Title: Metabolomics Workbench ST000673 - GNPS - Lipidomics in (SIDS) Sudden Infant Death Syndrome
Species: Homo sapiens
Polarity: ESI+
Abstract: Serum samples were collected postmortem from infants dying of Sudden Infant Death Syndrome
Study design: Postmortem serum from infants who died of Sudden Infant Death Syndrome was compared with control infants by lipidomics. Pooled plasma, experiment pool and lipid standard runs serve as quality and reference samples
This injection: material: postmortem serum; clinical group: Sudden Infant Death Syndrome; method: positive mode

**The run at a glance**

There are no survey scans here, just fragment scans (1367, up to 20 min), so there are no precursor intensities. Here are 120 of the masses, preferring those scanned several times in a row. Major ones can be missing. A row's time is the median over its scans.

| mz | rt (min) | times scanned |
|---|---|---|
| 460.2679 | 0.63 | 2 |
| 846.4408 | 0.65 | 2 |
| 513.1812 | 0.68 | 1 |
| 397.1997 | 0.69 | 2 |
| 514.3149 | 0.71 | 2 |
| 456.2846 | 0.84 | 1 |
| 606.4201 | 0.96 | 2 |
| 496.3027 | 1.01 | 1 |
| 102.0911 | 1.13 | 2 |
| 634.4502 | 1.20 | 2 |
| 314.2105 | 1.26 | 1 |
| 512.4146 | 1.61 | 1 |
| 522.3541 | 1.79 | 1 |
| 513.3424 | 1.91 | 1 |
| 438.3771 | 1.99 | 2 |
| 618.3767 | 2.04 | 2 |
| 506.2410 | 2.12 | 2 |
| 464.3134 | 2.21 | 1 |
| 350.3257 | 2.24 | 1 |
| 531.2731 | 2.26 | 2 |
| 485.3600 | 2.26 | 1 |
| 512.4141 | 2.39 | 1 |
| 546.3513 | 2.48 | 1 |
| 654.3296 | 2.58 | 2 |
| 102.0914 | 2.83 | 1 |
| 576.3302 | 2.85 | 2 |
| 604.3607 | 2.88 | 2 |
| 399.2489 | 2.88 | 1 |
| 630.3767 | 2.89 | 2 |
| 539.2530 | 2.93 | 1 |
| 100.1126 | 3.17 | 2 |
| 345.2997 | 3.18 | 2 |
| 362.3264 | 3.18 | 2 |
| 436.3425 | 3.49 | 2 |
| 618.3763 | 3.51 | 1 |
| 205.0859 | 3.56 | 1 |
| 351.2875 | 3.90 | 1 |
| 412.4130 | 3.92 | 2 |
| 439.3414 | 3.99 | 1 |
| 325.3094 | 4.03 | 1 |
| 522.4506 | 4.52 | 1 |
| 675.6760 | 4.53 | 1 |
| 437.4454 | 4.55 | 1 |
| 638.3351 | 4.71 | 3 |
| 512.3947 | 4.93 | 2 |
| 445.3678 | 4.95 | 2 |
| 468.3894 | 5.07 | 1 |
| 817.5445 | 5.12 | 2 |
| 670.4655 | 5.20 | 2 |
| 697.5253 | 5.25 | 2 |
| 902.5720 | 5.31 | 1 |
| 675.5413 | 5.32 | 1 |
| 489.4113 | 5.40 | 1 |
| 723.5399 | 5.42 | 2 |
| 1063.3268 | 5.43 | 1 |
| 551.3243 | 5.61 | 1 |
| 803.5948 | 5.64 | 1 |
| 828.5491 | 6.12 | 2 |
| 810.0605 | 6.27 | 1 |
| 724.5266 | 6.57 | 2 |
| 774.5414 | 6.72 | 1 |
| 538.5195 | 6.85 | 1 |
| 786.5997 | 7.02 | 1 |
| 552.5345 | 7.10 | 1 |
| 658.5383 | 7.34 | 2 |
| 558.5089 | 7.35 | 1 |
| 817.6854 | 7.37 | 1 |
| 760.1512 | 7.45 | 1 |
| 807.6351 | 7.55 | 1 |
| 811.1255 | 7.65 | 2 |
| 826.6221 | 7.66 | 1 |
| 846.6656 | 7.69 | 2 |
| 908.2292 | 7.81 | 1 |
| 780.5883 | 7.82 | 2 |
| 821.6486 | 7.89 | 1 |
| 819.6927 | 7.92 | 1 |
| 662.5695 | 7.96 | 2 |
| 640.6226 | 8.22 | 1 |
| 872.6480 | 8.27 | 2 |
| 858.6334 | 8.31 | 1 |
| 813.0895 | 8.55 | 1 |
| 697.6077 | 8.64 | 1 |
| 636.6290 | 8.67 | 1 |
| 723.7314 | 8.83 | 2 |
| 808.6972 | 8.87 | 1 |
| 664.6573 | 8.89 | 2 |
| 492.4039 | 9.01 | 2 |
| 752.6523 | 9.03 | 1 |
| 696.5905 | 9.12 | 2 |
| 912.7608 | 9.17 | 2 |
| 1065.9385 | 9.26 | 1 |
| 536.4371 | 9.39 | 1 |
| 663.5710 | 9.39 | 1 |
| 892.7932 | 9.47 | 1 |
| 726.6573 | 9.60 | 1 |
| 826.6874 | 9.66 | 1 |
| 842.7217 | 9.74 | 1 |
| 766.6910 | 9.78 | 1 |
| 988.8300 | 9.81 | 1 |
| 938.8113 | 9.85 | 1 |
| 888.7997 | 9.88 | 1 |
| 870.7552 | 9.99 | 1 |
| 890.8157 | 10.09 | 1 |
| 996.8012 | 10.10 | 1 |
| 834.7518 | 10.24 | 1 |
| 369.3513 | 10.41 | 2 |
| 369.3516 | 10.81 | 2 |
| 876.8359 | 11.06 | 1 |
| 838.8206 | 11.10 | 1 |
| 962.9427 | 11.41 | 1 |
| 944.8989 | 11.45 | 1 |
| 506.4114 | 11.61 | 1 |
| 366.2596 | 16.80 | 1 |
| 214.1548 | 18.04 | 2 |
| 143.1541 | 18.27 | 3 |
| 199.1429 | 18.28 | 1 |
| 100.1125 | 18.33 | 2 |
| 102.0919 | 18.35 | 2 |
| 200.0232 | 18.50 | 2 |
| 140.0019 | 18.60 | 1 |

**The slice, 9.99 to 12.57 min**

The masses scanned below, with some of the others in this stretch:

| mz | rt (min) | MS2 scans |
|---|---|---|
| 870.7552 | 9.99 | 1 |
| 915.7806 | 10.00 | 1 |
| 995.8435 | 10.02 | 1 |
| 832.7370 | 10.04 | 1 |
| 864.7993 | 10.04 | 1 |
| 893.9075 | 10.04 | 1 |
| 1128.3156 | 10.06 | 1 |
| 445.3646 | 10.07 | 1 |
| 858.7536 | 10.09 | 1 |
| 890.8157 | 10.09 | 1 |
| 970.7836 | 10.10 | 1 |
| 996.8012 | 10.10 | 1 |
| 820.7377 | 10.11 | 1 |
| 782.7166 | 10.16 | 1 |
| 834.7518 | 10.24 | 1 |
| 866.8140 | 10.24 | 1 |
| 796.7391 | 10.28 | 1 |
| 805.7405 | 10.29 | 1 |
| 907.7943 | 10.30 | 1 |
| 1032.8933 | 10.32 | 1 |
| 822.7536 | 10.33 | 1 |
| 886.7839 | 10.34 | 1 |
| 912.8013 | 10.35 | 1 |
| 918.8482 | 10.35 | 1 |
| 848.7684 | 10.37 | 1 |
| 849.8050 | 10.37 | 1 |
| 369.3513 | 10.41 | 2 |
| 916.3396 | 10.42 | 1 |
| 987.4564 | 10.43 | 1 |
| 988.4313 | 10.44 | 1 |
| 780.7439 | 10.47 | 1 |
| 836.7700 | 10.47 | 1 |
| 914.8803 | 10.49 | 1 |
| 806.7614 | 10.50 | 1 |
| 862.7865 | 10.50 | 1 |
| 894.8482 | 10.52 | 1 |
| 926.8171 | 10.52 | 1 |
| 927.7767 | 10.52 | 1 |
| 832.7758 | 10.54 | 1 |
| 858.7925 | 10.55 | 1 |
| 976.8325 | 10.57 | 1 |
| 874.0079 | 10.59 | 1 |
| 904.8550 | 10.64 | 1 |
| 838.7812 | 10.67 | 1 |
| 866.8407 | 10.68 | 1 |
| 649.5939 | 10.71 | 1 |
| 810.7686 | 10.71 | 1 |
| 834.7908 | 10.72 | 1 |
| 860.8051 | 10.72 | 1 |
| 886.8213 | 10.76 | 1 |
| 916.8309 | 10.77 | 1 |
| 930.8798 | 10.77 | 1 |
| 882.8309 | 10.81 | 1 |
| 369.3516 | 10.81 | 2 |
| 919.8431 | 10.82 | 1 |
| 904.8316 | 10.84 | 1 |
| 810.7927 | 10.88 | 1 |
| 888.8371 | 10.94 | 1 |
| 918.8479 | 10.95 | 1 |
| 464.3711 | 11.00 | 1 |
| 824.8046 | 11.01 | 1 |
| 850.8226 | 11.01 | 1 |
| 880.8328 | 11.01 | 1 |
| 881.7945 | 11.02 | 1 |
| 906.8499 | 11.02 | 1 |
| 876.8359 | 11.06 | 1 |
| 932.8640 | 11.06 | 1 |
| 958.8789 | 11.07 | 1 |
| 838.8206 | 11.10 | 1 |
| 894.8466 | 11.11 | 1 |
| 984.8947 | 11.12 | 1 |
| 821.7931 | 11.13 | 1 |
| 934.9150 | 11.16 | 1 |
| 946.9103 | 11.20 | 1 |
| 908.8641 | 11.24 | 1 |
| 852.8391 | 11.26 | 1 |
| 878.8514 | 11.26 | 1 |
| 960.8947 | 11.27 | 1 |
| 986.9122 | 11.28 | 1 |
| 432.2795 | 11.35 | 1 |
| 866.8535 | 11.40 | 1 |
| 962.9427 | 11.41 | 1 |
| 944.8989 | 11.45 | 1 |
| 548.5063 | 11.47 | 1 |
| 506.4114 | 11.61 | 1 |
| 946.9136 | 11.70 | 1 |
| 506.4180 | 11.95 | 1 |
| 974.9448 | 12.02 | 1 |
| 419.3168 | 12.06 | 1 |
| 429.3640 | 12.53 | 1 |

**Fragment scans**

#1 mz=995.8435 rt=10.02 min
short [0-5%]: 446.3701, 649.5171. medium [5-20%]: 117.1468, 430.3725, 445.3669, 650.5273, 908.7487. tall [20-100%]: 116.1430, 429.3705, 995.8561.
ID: Fragments with one fitting formula: 116.1430 C7H18N+.

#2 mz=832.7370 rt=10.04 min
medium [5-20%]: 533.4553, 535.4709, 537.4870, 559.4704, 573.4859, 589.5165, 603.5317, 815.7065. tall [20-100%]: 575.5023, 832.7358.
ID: Level 3: TG 49:3 | C52H94O6 | [M+NH4]+. Only the total of carbons and double bonds is known.
Assigned peaks: 832.7358: C52H98NO6+ precursor | 603.5317: C39H71O4+ | 589.5165: C38H69O4+ | 575.5023: C37H67O4+ | 573.4859: C37H65O4+ | 559.4704: C36H63O4+ | 537.4870: C34H65O4+ | 535.4709: C34H63O4+ | 533.4553: C34H61O4+

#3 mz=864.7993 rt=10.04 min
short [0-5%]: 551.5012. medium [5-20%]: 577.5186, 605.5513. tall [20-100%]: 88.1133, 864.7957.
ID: Formula only (level 4): ion C54H106NO6+; adduct uncertain.
Assigned peaks: 864.7957: C54H106NO6+ precursor | 605.5513: C39H73O4+ | 577.5186: C37H69O4+ | 551.5012: C35H67O4+

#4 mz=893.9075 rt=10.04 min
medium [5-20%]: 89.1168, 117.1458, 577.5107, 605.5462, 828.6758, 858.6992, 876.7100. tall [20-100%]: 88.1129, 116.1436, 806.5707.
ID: Fragments with one fitting formula: 116.1436 C7H18N+, 88.1129 C5H14N+.

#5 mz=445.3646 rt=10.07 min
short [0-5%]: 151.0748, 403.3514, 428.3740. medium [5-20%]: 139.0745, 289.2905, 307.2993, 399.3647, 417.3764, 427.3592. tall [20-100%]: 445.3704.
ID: Unassigned.

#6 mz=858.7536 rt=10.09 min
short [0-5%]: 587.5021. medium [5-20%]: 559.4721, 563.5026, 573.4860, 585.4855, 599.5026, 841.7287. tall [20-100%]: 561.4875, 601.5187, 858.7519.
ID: [M+NH4]+ of TG 51:4, C54H96O6 (rule-based lipid annotation). Sum composition; the individual chains are not resolved.
Assigned peaks: 858.7519: C54H100NO6+ precursor | 841.7287: C54H97O6+ (loss of NH3) | 601.5187: C39H69O4+ | 599.5026: C39H67O4+ | 587.5021: C38H67O4+ | 585.4855: C38H65O4+ | 573.4860: C37H65O4+ | 563.5026: C36H67O4+ | 561.4875: C36H65O4+ | 559.4721: C36H63O4+

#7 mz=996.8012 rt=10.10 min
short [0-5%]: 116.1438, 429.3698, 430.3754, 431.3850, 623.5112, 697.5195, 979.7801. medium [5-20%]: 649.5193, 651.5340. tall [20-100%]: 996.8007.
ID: Composition C65H106NO6+; not identified further. Estimated probability 0.99. Class: Glycerolipids.
Assigned peaks: 996.8007: C65H106NO6+ precursor | 979.7801: C65H103O6+ (loss of NH3) | 697.5195: C47H69O4+ | 651.5340: C43H71O4+ | 649.5193: C43H69O4+

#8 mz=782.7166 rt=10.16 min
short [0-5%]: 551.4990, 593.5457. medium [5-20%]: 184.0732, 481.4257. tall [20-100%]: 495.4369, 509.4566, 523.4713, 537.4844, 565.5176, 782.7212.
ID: Best ion formula, uncertain: C48H96NO6+.
Assigned peaks: 782.7212: C48H96NO6+ precursor | 565.5176: C36H69O4+ | 537.4844: C34H65O4+ | 523.4713: C33H63O4+ | 509.4566: C32H61O4+ | 481.4257: C30H57O4+

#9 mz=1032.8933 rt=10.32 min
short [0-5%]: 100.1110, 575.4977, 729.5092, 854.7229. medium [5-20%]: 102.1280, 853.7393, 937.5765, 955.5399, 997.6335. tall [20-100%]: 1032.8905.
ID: Best ion formula, uncertain: C67H118NO6+.

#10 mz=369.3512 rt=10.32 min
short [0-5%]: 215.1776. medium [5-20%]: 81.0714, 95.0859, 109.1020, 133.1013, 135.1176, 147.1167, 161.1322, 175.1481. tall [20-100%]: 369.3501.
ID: Composition C27H45+; not identified further. Estimated probability 1.00. Class: Steroids and steroid derivatives.
Assigned peaks: 369.3501: C27H45+ precursor | 175.1481: C13H19+ | 161.1322: C12H17+ | 147.1167: C11H15+ | 135.1176: C10H15+ | 133.1013: C10H13+ | 109.1020: C8H13+ | 95.0859: C7H11+

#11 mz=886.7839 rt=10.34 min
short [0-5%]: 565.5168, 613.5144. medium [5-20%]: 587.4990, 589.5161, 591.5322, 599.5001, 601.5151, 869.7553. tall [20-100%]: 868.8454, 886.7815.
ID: Level 3: TG 53:4 | C56H100O6 | [M+NH4]+. Sum composition; the individual chains are not resolved.
Assigned peaks: 886.7815: C56H104NO6+ precursor | 869.7553: C56H101O6+ (loss of NH3) | 599.5001: C39H67O4+ | 591.5322: C38H71O4+ | 589.5161: C38H69O4+ | 565.5168: C36H69O4+

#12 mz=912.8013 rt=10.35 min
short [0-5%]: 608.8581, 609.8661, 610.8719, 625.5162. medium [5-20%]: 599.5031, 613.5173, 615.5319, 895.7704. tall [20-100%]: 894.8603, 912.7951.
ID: Level 3: TG 55:5 | C58H102O6 | [M+NH4]+.
Assigned peaks: 912.7951: C58H106NO6+ precursor | 895.7704: C58H103O6+ (loss of NH3) | 625.5162: C41H69O4+ | 615.5319: C40H71O4+ | 613.5173: C40H69O4+ | 599.5031: C39H67O4+

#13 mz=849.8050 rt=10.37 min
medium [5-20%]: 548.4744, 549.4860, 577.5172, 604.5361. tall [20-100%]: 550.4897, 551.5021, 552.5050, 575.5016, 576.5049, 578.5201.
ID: Best ion formula, uncertain: C53H105N2O5+. Another ion of the same compound would help confirm this. Much of the strong signal is not assigned to this ion.

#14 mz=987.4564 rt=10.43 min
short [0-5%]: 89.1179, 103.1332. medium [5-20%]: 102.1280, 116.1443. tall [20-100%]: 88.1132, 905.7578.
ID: Fragments with one fitting formula: 116.1443 C7H18N+, 102.1280 C6H16N+.

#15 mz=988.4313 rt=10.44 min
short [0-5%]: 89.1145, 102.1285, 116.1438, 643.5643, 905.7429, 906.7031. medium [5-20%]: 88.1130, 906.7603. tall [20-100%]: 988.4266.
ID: Fragments with one fitting formula: 116.1438 C7H18N+, 102.1285 C6H16N+, 88.1130 C5H14N+.

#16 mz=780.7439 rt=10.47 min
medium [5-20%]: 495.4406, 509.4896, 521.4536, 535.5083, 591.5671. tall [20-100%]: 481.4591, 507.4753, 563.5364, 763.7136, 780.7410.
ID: Likely formula C49H94O5 ([M+NH4]+, ion C49H98NO5+). Estimated probability 0.99. Class: Glycerolipids.
Assigned peaks: 780.7410: C49H98NO5+ precursor | 763.7136: C49H95O5+ (loss of NH3) | 563.5364: C37H71O3+ | 535.5083: C35H67O3+ | 509.4896: C33H65O3+ | 507.4753: C33H63O3+ | 495.4406: C31H59O4+ | 481.4591: C31H61O3+

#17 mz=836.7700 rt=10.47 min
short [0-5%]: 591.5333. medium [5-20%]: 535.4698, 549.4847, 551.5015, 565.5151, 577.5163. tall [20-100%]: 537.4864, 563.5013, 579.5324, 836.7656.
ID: Level 3: TG 49:1 | C52H98O6 | [M+NH4]+.
Assigned peaks: 836.7656: C52H102NO6+ precursor | 591.5333: C38H71O4+ | 579.5324: C37H71O4+ | 577.5163: C37H69O4+ | 563.5013: C36H67O4+ | 551.5015: C35H67O4+ | 549.4847: C35H65O4+ | 537.4864: C34H65O4+ | 535.4698: C34H63O4+

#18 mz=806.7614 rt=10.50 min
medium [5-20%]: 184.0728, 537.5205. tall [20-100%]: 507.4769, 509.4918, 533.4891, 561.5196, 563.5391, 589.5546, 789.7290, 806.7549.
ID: Likely formula C51H96O5 ([M+NH4]+, ion C51H100NO5+). Estimated probability 0.94. Class: Glycerolipids.
Assigned peaks: 806.7549: C51H100NO5+ precursor | 789.7290: C51H97O5+ (loss of NH3) | 589.5546: C39H73O3+ | 563.5391: C37H71O3+ | 509.4918: C33H65O3+ | 507.4769: C33H63O3+

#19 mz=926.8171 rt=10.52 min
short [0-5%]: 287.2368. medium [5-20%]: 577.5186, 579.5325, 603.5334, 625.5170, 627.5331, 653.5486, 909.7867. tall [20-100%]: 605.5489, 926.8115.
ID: Lipid: TG 56:5 (C59H104O6, [M+NH4]+).
Assigned peaks: 926.8115: C59H108NO6+ precursor | 909.7867: C59H105O6+ (loss of NH3) | 653.5486: C43H73O4+ | 627.5331: C41H71O4+ | 625.5170: C41H69O4+ | 605.5489: C39H73O4+ | 603.5334: C39H71O4+ | 579.5325: C37H71O4+ | 577.5186: C37H69O4+ | 287.2368: C20H31O+

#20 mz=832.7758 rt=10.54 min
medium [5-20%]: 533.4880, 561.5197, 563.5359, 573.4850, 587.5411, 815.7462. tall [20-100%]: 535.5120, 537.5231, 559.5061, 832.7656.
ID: Best ion formula, uncertain: C53H102NO5+.
Assigned peaks: 832.7656: C53H102NO5+ precursor | 815.7462: C53H99O5+ (loss of NH3) | 587.5411: C39H71O3+ | 559.5061: C37H67O3+ | 537.5231: C35H69O3+

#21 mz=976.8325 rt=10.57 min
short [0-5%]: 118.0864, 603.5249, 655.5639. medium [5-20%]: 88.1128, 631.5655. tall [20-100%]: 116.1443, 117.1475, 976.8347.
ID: Best ion formula, uncertain: C63H110NO6+. Estimated probability 0.75.
Assigned peaks: 976.8347: C63H110NO6+ precursor | 631.5655: C41H75O4+

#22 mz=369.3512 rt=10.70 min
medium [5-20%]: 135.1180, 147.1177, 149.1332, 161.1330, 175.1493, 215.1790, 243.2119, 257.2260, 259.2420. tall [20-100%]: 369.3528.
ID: [M+H-H2O]+ of C27H46O; best candidate, uncertain: Cholesterol, CC(C)CCCC(C)C1CCC2C3CC=C4CC(O)CCC4(C)C3CCC12C. Estimated probability 0.61. Class: Steroids and steroid derivatives.
Possible structures for C27H46O [M+H-H2O]+ (probability): Cholesterol, CC(C)CCCC(C)C1CCC2C3CC=C4CC(O)CCC4(C)C3CCC12C: 61% | something else: 39%
Assigned peaks: 369.3528: C27H45+ precursor | 259.2420: C19H31+ | 257.2260: C19H29+ | 243.2119: C18H27+ | 215.1790: C16H23+ | 161.1330: C12H17+ | 149.1332: C11H17+ | 147.1177: C11H15+

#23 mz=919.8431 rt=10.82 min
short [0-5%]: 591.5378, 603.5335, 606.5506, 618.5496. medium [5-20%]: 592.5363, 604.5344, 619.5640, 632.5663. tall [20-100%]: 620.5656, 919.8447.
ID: Best ion formula, uncertain: C57H111N2O6+. Another ion of the same compound would help confirm this.

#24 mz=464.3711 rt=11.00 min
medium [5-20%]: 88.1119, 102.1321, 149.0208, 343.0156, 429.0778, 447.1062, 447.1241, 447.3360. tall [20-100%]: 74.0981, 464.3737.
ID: Best ion formula, uncertain: C28H50NO4+. A better scan would help confirm this.

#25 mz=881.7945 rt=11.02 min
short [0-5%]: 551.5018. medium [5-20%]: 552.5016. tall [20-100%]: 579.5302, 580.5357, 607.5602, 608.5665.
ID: Best ion formula, uncertain: C56H106NaO5+. Another ion of the same compound would help confirm this.

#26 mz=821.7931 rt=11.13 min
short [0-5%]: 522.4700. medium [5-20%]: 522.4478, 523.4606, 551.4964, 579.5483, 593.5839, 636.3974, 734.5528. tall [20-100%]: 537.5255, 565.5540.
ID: Best ion formula, uncertain: C53H105O5+.
Assigned peaks: 593.5839: C39H77O3+ | 565.5540: C37H73O3+ | 537.5255: C35H69O3+

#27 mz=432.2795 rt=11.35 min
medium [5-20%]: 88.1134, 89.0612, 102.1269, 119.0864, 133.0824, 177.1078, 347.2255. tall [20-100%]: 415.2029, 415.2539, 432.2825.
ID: Best ion formula, uncertain: C18H42NO10+. This spectrum alone may not be enough to confirm it. Estimated probability 0.63.
Possible structures for C18H38O10 [M+NH4]+ (probability): Nonaethylene glycol, OCCOCCOCCOCCOCCOCCOCCOCCOCCO: 41% | something else: 59%
Assigned peaks: 432.2825: C18H42NO10+ precursor | 415.2539: C18H39O10+ (loss of NH3) | 119.0864: C9H11+

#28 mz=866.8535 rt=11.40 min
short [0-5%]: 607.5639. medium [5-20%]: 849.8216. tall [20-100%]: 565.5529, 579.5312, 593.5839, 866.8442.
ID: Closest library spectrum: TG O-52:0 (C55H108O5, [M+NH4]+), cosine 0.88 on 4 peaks; too weak to name it.

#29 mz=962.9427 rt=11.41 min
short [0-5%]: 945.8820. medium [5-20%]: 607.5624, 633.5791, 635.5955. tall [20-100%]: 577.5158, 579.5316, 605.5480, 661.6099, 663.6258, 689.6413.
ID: Best ion formula, uncertain: C62H124NO5+.

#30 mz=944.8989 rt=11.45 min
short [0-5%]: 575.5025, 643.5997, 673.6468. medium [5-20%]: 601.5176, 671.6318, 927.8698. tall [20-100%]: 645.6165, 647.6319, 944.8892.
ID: Neutral losses: NH3 to 927.8698. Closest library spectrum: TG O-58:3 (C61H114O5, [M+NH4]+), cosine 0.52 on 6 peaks; too weak to name it. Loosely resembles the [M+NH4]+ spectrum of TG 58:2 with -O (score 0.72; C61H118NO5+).

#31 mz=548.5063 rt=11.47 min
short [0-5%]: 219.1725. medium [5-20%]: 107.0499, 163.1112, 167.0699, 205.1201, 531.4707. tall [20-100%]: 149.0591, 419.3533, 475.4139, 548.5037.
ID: [M+NH4]+ of C35H62O3; probably Irganox 1076, CCCCCCCCCCCCCCCCCCOC(=O)CCc1cc(C(C)(C)C)c(O)c(C(C)(C)C)c1 or a near isomer. Estimated probability 0.90. Class: Fatty Acyls.
Possible structures for C35H62O3 [M+NH4]+ (probability): Irganox 1076, CCCCCCCCCCCCCCCCCCOC(=O)CCc1cc(C(C)(C)C)c(O)c(C(C)(C)C)c1: 41% | something else: 59%
Assigned peaks: 548.5037: C35H66NO3+ precursor | 475.4139: C31H55O3+ (loss of C4H11N) | 419.3533: C27H47O3+ | 167.0699: C9H11O3+ | 163.1112: C11H15O+ | 149.0591: C9H9O2+ | 107.0499: C7H7O+

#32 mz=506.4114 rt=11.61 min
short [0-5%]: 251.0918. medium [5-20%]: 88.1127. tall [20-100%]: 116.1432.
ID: Fragments with one fitting formula: 116.1432 C7H18N+, 88.1127 C5H14N+.

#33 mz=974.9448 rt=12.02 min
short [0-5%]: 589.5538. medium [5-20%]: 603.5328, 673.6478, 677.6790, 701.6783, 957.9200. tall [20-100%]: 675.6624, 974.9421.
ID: Best ion formula, uncertain: C63H124NO5+.
Assigned peaks: 974.9421: C63H124NO5+ precursor | 957.9200: C63H121O5+ (loss of NH3) | 701.6783: C47H89O3+ | 677.6790: C45H89O3+ | 675.6624: C45H87O3+ | 673.6478: C45H85O3+

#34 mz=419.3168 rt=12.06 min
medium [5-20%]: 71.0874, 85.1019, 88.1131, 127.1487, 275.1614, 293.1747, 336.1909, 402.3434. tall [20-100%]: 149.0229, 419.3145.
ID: Fragments with one fitting formula: 127.1487 C9H19+, 88.1131 C5H14N+, 85.1019 C6H13+.

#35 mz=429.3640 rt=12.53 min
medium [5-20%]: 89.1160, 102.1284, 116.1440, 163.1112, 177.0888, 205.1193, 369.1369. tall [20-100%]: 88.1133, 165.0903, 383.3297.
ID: Fragments with one fitting formula: 116.1440 C7H18N+, 102.1284 C6H16N+.

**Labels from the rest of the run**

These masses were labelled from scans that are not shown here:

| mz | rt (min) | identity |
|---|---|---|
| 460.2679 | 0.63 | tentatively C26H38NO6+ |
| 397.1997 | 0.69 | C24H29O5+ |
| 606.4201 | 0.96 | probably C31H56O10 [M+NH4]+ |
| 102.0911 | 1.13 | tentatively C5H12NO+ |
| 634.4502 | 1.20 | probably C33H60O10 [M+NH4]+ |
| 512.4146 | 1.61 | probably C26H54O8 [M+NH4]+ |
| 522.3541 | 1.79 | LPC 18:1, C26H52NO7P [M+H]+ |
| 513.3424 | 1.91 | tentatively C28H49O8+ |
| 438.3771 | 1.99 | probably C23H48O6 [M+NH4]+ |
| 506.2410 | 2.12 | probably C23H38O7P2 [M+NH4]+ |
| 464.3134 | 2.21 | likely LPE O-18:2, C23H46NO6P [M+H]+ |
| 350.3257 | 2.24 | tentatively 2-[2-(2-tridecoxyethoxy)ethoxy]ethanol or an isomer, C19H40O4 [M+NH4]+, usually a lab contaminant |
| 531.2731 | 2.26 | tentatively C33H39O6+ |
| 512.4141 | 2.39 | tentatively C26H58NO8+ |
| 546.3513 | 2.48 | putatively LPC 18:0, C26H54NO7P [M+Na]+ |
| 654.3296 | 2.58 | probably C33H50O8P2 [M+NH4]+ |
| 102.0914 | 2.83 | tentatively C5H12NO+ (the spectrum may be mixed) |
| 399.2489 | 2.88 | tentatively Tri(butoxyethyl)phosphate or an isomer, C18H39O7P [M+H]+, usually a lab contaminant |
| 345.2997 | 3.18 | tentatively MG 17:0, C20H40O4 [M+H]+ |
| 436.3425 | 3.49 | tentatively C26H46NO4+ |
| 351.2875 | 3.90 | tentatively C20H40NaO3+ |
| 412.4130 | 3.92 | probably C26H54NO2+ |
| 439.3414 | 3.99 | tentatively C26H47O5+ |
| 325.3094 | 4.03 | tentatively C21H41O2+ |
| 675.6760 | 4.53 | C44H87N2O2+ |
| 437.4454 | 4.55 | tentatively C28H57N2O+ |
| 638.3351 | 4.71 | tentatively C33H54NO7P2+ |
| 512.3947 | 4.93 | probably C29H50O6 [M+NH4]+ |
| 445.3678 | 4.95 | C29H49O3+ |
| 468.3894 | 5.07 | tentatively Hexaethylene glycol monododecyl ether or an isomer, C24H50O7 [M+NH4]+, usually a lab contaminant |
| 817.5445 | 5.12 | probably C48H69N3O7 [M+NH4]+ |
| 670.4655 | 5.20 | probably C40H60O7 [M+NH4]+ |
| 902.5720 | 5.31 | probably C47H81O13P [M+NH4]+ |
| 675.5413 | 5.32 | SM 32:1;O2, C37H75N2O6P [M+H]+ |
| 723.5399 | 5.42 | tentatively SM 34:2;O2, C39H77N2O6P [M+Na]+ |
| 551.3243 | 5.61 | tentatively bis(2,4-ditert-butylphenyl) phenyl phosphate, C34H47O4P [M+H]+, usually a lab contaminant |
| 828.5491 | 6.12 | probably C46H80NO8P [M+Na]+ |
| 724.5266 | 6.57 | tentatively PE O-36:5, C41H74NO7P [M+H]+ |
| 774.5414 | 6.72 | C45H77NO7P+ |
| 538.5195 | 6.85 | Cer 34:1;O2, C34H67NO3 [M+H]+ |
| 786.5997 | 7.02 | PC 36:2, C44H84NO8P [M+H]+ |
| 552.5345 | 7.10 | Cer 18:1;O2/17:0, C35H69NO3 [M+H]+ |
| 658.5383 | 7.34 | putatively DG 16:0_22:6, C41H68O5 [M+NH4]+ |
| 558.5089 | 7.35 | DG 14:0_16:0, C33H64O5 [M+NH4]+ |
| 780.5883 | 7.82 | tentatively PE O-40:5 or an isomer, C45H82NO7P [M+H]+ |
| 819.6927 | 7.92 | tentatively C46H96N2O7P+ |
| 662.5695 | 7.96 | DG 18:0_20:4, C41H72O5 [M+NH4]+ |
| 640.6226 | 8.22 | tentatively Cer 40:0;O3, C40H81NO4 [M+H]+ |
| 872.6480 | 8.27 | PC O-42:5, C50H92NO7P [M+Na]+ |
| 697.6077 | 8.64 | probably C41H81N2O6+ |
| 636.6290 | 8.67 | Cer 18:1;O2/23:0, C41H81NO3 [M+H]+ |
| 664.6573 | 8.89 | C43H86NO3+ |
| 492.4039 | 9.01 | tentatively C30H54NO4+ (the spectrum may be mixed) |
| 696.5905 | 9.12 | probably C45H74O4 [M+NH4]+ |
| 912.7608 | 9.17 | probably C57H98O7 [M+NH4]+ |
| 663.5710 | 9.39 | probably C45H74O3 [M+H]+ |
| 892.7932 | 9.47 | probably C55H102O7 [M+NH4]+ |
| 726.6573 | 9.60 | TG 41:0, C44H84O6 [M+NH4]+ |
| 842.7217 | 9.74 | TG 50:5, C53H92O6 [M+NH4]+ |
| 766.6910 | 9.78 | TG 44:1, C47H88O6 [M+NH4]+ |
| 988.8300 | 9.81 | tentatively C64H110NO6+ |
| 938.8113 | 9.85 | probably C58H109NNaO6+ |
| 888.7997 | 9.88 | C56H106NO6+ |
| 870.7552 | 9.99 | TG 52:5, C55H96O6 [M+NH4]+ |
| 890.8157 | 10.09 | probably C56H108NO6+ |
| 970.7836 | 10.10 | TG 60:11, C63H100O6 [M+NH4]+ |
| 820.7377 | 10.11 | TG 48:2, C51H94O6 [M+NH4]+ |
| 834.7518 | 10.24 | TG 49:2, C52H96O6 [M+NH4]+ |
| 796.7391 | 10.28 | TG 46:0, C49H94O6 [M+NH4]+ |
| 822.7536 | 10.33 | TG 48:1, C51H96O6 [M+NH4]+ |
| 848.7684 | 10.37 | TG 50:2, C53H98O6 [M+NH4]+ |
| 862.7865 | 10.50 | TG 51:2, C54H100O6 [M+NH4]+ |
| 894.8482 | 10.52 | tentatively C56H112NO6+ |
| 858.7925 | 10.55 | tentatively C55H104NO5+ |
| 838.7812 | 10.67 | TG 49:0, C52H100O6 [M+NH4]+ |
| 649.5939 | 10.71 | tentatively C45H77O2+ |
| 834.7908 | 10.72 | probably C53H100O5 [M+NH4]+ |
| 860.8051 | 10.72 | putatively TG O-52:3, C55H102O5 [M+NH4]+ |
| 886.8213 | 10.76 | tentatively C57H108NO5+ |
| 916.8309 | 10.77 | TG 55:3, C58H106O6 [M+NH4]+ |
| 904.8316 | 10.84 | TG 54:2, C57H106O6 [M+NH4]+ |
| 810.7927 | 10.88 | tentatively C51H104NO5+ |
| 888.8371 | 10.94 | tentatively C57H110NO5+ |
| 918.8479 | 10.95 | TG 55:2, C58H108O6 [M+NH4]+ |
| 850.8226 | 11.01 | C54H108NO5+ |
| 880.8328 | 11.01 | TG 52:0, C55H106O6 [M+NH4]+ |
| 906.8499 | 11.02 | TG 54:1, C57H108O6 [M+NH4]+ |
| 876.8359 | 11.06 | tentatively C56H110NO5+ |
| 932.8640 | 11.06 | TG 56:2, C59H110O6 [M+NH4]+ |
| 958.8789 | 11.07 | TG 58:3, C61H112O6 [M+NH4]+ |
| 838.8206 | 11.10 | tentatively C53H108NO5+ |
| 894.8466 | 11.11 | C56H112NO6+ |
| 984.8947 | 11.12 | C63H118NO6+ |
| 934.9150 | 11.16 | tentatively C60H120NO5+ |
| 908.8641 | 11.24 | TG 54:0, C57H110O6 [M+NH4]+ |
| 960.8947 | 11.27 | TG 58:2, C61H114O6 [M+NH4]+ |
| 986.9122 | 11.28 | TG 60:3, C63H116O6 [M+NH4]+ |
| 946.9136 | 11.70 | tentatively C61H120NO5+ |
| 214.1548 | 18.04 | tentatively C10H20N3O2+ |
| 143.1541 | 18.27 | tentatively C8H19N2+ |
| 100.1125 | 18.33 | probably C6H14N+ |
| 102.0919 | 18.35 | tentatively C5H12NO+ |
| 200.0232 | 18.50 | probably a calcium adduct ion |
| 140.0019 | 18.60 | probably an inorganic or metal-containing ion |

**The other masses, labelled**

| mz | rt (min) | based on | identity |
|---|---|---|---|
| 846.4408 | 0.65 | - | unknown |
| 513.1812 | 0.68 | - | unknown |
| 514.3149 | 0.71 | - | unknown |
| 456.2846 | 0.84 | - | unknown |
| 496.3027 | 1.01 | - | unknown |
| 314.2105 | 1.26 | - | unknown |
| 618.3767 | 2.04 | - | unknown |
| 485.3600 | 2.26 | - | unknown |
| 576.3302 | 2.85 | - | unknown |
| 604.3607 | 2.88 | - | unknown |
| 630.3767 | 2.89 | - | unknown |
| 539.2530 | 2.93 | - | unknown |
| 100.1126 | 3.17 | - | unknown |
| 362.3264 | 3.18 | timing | probably [M+NH4]+ of the molecule that gives 345.2997 (tentatively MG 17:0) |
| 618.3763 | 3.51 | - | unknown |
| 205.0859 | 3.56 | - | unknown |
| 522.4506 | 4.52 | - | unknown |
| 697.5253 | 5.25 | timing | probably [M+Na]+ of the molecule that gives 675.5413 (SM 32:1;O2) |
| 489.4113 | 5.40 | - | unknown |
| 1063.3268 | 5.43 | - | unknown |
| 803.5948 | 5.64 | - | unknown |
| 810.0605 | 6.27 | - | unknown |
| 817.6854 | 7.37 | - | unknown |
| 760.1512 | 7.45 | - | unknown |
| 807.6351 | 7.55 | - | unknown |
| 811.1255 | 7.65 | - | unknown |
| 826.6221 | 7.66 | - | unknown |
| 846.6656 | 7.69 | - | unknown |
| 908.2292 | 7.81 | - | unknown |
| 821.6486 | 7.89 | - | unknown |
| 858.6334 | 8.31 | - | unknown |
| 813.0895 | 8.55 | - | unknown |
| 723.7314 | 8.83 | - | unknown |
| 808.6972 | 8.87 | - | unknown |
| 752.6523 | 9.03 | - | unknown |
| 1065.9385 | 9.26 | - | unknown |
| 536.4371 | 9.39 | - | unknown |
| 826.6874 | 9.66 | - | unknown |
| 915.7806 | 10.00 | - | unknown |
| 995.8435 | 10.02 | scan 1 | unknown |
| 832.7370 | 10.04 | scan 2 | TG 49:3, C52H94O6 [M+NH4]+ |
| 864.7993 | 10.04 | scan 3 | C54H106NO6+ |
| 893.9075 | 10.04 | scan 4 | unknown |
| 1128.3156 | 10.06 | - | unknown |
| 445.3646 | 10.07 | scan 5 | unknown |
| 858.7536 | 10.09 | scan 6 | TG 51:4, C54H96O6 [M+NH4]+ |
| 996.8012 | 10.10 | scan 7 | C65H106NO6+ |
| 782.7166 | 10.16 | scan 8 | tentatively C48H96NO6+ |
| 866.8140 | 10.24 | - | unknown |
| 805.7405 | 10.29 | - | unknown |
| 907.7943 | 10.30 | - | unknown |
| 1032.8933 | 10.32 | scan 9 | tentatively C67H118NO6+ |
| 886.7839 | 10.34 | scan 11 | TG 53:4, C56H100O6 [M+NH4]+ |
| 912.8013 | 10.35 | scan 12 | TG 55:5, C58H102O6 [M+NH4]+ |
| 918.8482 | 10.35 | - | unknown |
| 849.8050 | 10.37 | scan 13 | tentatively C53H105N2O5+ (the spectrum may be mixed) |
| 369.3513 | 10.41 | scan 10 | C27H45+ |
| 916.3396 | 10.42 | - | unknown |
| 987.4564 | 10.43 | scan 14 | unknown |
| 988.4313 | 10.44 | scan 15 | unknown |
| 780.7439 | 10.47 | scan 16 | probably C49H94O5 [M+NH4]+ |
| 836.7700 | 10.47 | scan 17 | TG 49:1, C52H98O6 [M+NH4]+ |
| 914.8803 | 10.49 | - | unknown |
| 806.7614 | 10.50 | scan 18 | probably C51H96O5 [M+NH4]+ |
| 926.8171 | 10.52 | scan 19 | TG 56:5, C59H104O6 [M+NH4]+ |
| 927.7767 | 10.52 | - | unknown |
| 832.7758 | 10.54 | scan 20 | tentatively C53H102NO5+ |
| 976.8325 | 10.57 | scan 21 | tentatively C63H110NO6+ |
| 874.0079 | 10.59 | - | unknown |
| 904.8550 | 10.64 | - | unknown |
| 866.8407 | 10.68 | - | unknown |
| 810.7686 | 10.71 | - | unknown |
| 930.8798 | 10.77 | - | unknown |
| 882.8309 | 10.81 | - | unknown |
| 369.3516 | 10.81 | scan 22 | tentatively Cholesterol, C27H46O [M+H-H2O]+ |
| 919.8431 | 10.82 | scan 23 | tentatively C57H111N2O6+ |
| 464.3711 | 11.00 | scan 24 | tentatively C28H50NO4+ |
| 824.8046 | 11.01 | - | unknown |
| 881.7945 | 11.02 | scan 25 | tentatively C56H106NaO5+ |
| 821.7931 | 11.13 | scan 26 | tentatively C53H105O5+ |
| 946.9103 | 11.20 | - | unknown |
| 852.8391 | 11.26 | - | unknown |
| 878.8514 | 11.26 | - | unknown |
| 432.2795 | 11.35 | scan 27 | tentatively C18H42NO10+ |
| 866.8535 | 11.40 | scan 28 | unknown |
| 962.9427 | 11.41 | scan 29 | tentatively C62H124NO5+ |
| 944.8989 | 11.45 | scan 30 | unknown |
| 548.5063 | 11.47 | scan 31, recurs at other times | likely Irganox 1076 or an isomer, C35H62O3 [M+NH4]+, usually a lab contaminant (perhaps background, or a peak's tail) |
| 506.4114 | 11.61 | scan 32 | unknown |
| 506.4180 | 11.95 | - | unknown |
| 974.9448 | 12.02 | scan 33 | tentatively C63H124NO5+ |
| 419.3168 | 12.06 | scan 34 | unknown |
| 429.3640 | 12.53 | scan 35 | unknown |
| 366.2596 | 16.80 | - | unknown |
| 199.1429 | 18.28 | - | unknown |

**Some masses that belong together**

- At 3.18 min, 2 masses probably come from one molecule, tentatively MG 17:0 (C20H40O4): 345.2997 [M+H]+ and 362.3264 [M+NH4]+.
- At 5.32 min, 2 masses probably come from one molecule, SM 32:1;O2 (C37H75N2O6P): 675.5413 [M+H]+ and 697.5253 [M+Na]+.